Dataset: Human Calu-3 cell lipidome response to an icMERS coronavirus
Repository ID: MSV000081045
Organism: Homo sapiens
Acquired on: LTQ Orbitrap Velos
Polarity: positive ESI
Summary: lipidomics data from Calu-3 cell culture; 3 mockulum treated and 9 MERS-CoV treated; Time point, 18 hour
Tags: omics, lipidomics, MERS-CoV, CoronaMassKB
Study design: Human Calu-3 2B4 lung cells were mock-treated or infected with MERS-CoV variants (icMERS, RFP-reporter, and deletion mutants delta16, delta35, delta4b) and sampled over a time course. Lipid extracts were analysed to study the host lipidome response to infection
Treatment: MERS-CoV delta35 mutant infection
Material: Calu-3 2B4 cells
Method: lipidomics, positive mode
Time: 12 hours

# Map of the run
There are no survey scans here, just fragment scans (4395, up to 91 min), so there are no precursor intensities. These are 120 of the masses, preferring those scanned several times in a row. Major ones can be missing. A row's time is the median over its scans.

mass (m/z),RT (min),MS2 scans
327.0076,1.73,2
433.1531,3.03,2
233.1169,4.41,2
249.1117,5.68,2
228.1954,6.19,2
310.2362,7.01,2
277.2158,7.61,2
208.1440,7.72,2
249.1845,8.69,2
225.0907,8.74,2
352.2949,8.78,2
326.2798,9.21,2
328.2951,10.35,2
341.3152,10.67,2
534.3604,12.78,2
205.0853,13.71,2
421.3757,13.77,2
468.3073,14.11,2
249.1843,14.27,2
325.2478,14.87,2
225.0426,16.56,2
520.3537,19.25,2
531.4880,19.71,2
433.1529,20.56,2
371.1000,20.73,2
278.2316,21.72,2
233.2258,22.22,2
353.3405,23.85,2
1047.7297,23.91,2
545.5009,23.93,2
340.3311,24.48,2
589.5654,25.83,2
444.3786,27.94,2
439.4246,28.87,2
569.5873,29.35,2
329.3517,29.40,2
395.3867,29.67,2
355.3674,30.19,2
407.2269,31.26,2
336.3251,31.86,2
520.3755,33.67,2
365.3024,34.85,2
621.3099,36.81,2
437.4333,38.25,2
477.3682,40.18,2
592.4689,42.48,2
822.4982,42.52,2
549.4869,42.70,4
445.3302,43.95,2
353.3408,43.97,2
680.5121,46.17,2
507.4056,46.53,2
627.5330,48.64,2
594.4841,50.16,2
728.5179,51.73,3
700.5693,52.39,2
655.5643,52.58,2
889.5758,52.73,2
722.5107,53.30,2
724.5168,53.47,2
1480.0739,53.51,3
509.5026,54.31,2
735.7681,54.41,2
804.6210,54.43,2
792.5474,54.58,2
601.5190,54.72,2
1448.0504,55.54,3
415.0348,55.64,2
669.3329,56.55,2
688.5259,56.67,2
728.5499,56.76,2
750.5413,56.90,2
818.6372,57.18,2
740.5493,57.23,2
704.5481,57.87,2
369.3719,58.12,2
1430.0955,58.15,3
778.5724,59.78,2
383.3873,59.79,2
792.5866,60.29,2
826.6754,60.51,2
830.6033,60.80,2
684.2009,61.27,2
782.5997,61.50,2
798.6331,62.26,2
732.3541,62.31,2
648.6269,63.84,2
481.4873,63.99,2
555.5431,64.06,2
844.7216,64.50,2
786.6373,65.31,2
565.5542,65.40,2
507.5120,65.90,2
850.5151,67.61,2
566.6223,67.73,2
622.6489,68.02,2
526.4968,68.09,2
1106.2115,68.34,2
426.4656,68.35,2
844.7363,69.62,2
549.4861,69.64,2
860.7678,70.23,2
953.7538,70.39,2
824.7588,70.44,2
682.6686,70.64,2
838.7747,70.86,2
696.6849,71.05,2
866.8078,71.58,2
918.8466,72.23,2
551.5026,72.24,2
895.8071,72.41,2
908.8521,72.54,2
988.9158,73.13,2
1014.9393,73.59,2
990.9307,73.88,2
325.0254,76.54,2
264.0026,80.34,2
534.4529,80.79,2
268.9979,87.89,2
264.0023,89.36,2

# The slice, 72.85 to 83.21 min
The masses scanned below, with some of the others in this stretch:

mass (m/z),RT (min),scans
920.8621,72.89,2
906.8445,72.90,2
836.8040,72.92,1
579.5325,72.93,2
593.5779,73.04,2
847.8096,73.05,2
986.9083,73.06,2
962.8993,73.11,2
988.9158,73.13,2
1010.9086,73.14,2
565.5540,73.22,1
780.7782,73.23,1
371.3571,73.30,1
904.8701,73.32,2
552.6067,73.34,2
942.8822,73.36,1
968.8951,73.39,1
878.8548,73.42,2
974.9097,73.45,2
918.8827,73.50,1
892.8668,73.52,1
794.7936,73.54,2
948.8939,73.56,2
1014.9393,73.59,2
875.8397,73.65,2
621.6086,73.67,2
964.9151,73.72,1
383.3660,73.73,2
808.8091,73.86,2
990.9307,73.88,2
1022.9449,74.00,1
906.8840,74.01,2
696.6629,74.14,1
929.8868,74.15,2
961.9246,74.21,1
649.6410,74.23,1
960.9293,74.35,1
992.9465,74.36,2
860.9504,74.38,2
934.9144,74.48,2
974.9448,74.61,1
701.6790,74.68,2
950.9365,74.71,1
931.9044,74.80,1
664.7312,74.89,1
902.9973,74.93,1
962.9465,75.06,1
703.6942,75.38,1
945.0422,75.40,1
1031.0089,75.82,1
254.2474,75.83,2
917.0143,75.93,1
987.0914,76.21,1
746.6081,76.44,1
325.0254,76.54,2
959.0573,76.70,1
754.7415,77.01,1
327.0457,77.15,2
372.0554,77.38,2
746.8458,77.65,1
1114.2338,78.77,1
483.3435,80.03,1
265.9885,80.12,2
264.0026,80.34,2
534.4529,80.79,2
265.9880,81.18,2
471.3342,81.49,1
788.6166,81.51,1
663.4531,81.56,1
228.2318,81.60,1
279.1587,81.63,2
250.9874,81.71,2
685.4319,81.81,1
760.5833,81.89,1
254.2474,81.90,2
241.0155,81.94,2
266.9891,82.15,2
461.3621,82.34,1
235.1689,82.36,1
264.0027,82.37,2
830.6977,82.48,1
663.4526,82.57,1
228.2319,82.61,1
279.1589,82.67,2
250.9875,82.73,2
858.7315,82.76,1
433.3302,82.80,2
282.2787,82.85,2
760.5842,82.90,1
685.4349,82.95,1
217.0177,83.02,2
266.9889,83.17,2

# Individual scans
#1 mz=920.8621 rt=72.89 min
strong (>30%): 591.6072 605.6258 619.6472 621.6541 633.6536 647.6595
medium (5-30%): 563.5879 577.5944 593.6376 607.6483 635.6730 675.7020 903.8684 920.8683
The ion is C58H114NO6+.

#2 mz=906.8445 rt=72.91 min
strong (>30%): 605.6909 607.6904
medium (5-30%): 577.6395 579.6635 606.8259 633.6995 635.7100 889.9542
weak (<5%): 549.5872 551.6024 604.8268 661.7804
Best ion formula, uncertain: C57H112NO6+. This scan alone may not settle the call.

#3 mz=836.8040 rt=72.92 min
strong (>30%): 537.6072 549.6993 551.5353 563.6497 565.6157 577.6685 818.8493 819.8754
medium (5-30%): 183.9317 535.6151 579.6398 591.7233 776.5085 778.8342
Best ion formula, uncertain: C53H106NO5+.

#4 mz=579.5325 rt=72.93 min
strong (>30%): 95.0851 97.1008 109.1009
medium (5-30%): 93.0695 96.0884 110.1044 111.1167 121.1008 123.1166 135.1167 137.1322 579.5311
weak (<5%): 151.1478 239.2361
Best ion formula, uncertain: C37H71O4+.
Peaks:
- 579.5311: C37H71O4+ (precursor)
- 239.2361: C16H31O+
- 151.1478: C11H19+
- 137.1322: C10H17+
- 135.1167: C10H15+
- 123.1166: C9H15+
- 121.1008: C9H13+
- 111.1167: C8H15+
- 109.1009: C8H13+
- 97.1008: C7H13+
- 95.0851: C7H11+
- 93.0695: C7H9+

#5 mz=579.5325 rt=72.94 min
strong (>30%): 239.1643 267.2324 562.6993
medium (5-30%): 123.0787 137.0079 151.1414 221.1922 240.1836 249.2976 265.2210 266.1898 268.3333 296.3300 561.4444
The ion is C37H71O4+. This scan alone may not settle the call.

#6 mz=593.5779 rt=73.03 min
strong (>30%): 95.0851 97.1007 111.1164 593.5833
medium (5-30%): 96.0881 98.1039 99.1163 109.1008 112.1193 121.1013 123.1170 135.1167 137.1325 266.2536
Fragments with one fitting formula: 137.1325 C10H17+, 135.1167 C10H15+, 123.1170 C9H15+, 121.1013 C9H13+, 111.1164 C8H15+, 109.1008 C8H13+, 99.1163 C7H15+, 97.1007 C7H13+, 95.0851 C7H11+.

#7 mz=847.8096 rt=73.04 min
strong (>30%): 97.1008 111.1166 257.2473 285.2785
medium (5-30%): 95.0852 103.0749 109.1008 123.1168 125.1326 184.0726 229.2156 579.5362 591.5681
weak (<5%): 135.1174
Best ion formula, uncertain: C55H107O5+.
Peaks:
- 591.5681: C39H75O3+
- 579.5362: C37H71O4+
- 285.2785: C18H37O2+
- 257.2473: C16H33O2+
- 229.2156: C14H29O2+
- 135.1174: C10H15+
- 125.1326: C9H17+
- 123.1168: C9H15+
- 111.1166: C8H15+
- 109.1008: C8H13+
- 103.0749: C5H11O2+
- 97.1008: C7H13+
- 95.0852: C7H11+

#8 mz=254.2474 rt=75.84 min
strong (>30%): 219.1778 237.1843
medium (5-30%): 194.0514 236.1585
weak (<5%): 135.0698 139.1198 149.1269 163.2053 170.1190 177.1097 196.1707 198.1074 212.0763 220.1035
The ion is C16H32NO+. This scan alone may not settle the call. Some main peaks are unassigned, so the spectrum may be mixed.

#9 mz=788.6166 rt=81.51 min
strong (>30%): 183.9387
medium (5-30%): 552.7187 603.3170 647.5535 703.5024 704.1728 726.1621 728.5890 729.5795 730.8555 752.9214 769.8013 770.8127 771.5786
Best ion formula, uncertain: C44H87NO8P+. This scan alone may not settle the call.

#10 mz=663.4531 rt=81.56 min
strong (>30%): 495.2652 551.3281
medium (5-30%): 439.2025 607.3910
[M+H]+ of C42H63O4P; best candidate, uncertain: Tris(2,4-di-tert-butylphenyl)phosphate, CC(C)(C)c1ccc(OP(=O)(Oc2ccc(C(C)(C)C)cc2C(C)(C)C)Oc2ccc(C(C)(C)C)cc2C(C)(C)C)c(C(C)(C)C)c1. Class: Organic phosphoric acids and derivatives.
Peaks:
- 607.3910: C38H56O4P+
- 551.3281: C34H48O4P+
- 495.2652: C30H40O4P+
- 439.2025: C26H32O4P+
Possible structures for C42H63O4P [M+H]+ (probability):
- Tris(2,4-di-tert-butylphenyl)phosphate, CC(C)(C)c1ccc(OP(=O)(Oc2ccc(C(C)(C)C)cc2C(C)(C)C)Oc2ccc(C(C)(C)C)cc2C(C)(C)C)c(C(C)(C)C)c1, p=54%
- tris(3,5-ditert-butylphenyl) phosphate, CC(C)(C)c1cc(OP(=O)(Oc2cc(C(C)(C)C)cc(C(C)(C)C)c2)Oc2cc(C(C)(C)C)cc(C(C)(C)C)c2)cc(C(C)(C)C)c1, p=4%
- other, p=42%

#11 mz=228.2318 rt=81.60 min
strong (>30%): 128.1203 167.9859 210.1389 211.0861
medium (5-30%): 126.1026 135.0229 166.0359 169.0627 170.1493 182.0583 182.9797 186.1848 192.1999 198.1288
Best ion formula, uncertain: C14H30NO+. This scan alone may not settle the call.

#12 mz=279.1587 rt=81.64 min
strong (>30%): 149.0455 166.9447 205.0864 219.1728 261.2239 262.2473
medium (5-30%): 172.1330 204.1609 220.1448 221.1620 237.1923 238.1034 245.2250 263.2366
Best ion formula, uncertain: C16H23O4+. Some main peaks are unassigned, so the spectrum may be mixed.

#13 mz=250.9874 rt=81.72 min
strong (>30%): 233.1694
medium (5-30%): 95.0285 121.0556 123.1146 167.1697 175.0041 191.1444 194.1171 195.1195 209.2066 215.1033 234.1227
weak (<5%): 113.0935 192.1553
Reads as inorganic or metal-containing ion. This scan alone may not settle the call.

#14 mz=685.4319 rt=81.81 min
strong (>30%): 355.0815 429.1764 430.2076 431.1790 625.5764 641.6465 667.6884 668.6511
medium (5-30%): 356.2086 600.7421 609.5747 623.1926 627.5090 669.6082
The ion is C42H63NaO4P+. Another ion of the same compound would help confirm this.

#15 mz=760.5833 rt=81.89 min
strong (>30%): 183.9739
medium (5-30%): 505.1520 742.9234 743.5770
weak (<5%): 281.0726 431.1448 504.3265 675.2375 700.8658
Best ion formula, uncertain: C42H83NO8P+. This scan alone may not settle the call. Some main peaks are unassigned, so the spectrum may be mixed.

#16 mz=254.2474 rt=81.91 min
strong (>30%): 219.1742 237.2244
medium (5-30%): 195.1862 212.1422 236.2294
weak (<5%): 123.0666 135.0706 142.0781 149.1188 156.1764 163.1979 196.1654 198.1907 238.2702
The ion is C16H32NO+. This scan alone may not settle the call.

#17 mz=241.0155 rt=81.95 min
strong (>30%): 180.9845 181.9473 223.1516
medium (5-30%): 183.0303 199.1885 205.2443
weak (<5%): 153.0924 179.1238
Reads as inorganic or metal-containing ion. This scan alone may not settle the call.

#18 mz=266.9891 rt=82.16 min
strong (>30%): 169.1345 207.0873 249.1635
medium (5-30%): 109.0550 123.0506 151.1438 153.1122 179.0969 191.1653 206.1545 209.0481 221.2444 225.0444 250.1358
Reads as inorganic or metal-containing ion. This scan alone may not settle the call.

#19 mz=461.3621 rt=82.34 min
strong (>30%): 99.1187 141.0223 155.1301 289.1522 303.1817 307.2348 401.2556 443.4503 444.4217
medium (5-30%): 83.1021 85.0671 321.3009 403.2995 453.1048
Best ion formula, uncertain: C29H49O4+. This scan alone may not settle the call. Some main peaks are unassigned, so the spectrum may be mixed.

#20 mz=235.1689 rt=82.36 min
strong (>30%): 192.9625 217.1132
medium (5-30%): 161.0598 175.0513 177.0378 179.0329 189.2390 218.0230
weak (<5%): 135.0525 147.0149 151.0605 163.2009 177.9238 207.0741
Best ion formula, uncertain: C15H23O2+. This scan alone may not settle the call. Some main peaks are unassigned, so the spectrum may be mixed.

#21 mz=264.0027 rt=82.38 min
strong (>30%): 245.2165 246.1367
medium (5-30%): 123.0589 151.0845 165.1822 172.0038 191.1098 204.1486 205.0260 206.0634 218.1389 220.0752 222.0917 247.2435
Reads as inorganic or metal-containing ion. This scan alone may not settle the call.

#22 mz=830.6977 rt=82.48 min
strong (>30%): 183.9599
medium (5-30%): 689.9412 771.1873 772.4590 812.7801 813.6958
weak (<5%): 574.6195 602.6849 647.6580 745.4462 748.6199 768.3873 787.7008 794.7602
Best ion formula, uncertain: C48H97NO7P+. Some main peaks are unassigned, so the spectrum may be mixed.

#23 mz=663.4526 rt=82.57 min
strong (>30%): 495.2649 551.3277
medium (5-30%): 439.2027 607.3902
[M+H]+ of C42H63O4P; best candidate, uncertain: Tris(2,4-di-tert-butylphenyl)phosphate, CC(C)(C)c1ccc(OP(=O)(Oc2ccc(C(C)(C)C)cc2C(C)(C)C)Oc2ccc(C(C)(C)C)cc2C(C)(C)C)c(C(C)(C)C)c1.
Peaks:
- 607.3902: C38H56O4P+
- 551.3277: C34H48O4P+
- 495.2649: C30H40O4P+
- 439.2027: C26H32O4P+
Possible structures for C42H63O4P [M+H]+ (probability):
- Tris(2,4-di-tert-butylphenyl)phosphate, CC(C)(C)c1ccc(OP(=O)(Oc2ccc(C(C)(C)C)cc2C(C)(C)C)Oc2ccc(C(C)(C)C)cc2C(C)(C)C)c(C(C)(C)C)c1, p=54%
- tris(3,5-ditert-butylphenyl) phosphate, CC(C)(C)c1cc(OP(=O)(Oc2cc(C(C)(C)C)cc(C(C)(C)C)c2)Oc2cc(C(C)(C)C)cc(C(C)(C)C)c2)cc(C(C)(C)C)c1, p=4%
- other, p=42%

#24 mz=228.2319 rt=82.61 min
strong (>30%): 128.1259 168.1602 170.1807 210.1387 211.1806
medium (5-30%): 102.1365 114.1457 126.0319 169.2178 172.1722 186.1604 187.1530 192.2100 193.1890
Best ion formula, uncertain: C14H30NO+. This scan alone may not settle the call.

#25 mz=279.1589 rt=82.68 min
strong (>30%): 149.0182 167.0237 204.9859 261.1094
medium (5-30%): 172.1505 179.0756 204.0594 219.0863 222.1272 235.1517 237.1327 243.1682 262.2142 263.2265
The ion is C16H23O4+. This scan alone may not settle the call. Some main peaks are unassigned, so the spectrum may be mixed.

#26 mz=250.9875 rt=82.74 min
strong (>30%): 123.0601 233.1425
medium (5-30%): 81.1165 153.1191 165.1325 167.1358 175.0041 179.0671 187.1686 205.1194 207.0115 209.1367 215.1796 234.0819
Reads as inorganic or metal-containing ion. This scan alone may not settle the call.

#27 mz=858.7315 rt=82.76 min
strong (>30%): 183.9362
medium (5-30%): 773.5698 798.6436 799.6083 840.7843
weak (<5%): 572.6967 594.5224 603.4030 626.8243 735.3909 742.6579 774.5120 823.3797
Best ion formula, uncertain: C50H101NO7P+. Another ion of the same compound would help confirm this.

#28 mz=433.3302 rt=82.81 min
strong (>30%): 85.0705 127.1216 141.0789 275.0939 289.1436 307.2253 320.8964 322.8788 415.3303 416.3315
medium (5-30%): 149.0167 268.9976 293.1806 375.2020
Best ion formula, uncertain: C27H45O4+. Some main peaks are unassigned, so the spectrum may be mixed.

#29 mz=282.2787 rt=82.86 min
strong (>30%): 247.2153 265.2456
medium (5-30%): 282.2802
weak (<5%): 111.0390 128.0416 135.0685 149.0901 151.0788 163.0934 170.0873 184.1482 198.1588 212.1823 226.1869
Best ion formula, uncertain: C18H36NO+. Some main peaks are unassigned, so the spectrum may be mixed.

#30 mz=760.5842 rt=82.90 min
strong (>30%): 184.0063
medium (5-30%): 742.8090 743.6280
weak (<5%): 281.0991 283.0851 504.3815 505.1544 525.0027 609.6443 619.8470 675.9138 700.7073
Best ion formula, uncertain: C42H83NO8P+.

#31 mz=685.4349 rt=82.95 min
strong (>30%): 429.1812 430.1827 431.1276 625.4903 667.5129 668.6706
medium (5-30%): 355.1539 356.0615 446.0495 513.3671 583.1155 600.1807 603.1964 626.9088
The ion is C42H63NaO4P+. Another ion of the same compound would help confirm this.

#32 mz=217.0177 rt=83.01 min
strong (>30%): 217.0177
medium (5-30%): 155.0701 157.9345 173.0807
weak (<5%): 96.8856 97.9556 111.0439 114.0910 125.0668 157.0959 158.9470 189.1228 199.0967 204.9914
Fragments with one fitting formula: 111.0439 C6H7O2+.

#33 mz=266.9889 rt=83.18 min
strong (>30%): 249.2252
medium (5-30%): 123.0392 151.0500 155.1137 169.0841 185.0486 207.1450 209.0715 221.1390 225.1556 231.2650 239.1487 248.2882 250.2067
Reads as inorganic or metal-containing ion. This scan alone may not settle the call.

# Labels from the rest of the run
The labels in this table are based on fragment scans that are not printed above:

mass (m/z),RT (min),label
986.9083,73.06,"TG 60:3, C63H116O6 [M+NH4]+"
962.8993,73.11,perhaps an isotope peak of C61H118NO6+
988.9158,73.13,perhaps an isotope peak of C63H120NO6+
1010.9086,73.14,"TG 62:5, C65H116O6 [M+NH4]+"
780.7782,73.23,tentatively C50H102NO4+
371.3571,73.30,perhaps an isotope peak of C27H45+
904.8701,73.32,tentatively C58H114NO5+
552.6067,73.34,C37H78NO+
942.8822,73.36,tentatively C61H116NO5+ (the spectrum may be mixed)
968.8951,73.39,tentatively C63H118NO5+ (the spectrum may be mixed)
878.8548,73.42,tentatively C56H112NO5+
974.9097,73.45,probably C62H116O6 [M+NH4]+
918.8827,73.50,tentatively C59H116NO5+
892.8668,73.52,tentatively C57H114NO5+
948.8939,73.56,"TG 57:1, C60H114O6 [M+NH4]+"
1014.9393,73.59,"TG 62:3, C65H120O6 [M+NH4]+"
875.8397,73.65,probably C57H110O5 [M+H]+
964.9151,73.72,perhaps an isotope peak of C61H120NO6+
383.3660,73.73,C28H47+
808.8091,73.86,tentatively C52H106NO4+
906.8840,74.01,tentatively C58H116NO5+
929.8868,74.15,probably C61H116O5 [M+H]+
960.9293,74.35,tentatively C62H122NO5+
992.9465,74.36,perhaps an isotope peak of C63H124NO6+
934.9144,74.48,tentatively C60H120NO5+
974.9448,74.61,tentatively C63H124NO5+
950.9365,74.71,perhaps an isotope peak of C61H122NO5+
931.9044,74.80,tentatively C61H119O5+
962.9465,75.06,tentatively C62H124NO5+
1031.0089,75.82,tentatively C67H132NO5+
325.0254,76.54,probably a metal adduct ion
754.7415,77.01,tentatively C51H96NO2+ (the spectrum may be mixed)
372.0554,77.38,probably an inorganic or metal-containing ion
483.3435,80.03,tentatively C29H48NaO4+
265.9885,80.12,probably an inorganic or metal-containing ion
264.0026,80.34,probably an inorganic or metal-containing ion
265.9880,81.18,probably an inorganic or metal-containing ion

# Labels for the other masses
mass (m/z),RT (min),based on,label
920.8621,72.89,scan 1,probably C58H114NO6+
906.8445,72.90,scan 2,tentatively C57H112NO6+
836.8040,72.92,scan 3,tentatively C53H106NO5+
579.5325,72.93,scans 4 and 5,tentatively C37H71O4+
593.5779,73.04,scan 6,unassigned
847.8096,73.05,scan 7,tentatively C55H107O5+
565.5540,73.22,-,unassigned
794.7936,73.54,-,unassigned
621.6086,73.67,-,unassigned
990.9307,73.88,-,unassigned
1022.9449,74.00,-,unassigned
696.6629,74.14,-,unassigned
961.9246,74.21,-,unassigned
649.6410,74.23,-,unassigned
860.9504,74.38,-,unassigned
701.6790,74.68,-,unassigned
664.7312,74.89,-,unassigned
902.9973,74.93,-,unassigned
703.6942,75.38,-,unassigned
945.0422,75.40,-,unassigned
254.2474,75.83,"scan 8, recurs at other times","probably C16H32NO+ (the spectrum may be mixed) (perhaps background, or a peak's tail)"
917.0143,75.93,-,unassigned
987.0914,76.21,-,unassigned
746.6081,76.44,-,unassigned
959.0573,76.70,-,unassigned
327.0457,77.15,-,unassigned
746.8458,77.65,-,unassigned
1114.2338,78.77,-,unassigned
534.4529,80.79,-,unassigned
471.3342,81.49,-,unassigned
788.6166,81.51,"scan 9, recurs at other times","tentatively C44H87NO8P+ (perhaps background, or a peak's tail)"
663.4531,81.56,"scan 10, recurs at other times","tentatively Tris(2,4-di-tert-butylphenyl)phosphate, C42H63O4P [M+H]+, usually a lab contaminant (perhaps background, or a peak's tail)"
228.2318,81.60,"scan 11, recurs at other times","tentatively C14H30NO+ (perhaps background, or a peak's tail)"
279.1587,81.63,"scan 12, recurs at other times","tentatively C16H23O4+ (the spectrum may be mixed) (perhaps background, or a peak's tail)"
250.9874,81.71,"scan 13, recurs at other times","probably an inorganic or metal-containing ion (perhaps background, or a peak's tail)"
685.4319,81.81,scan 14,probably C42H63NaO4P+
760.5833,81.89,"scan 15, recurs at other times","tentatively C42H83NO8P+ (the spectrum may be mixed) (perhaps background, or a peak's tail)"
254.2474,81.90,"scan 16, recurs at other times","probably C16H32NO+ (perhaps background, or a peak's tail)"
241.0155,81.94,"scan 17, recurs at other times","probably an inorganic or metal-containing ion (perhaps background, or a peak's tail)"
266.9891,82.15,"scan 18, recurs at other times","probably an inorganic or metal-containing ion (perhaps background, or a peak's tail)"
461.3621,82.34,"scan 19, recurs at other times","tentatively C29H49O4+ (the spectrum may be mixed) (perhaps background, or a peak's tail)"
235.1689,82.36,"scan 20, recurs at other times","tentatively C15H23O2+ (the spectrum may be mixed) (perhaps background, or a peak's tail)"
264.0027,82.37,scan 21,probably an inorganic or metal-containing ion
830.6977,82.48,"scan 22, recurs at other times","tentatively C48H97NO7P+ (the spectrum may be mixed) (perhaps background, or a peak's tail)"
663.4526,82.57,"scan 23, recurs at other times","tentatively Tris(2,4-di-tert-butylphenyl)phosphate, C42H63O4P [M+H]+, usually a lab contaminant (perhaps background, or a peak's tail)"
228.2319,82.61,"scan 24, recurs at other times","tentatively C14H30NO+ (perhaps background, or a peak's tail)"
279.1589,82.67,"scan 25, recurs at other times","probably C16H23O4+ (the spectrum may be mixed) (perhaps background, or a peak's tail)"
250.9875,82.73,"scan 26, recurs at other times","probably an inorganic or metal-containing ion (perhaps background, or a peak's tail)"
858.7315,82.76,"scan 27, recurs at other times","tentatively C50H101NO7P+ (perhaps background, or a peak's tail)"
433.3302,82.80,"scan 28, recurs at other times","tentatively C27H45O4+ (the spectrum may be mixed) (perhaps background, or a peak's tail)"
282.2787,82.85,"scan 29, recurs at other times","tentatively C18H36NO+ (the spectrum may be mixed) (perhaps background, or a peak's tail)"
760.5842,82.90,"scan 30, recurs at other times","tentatively C42H83NO8P+ (perhaps background, or a peak's tail)"
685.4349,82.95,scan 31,probably C42H63NaO4P+
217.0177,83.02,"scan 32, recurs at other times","unassigned (perhaps background, or a peak's tail)"
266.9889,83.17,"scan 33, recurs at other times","probably an inorganic or metal-containing ion (perhaps background, or a peak's tail)"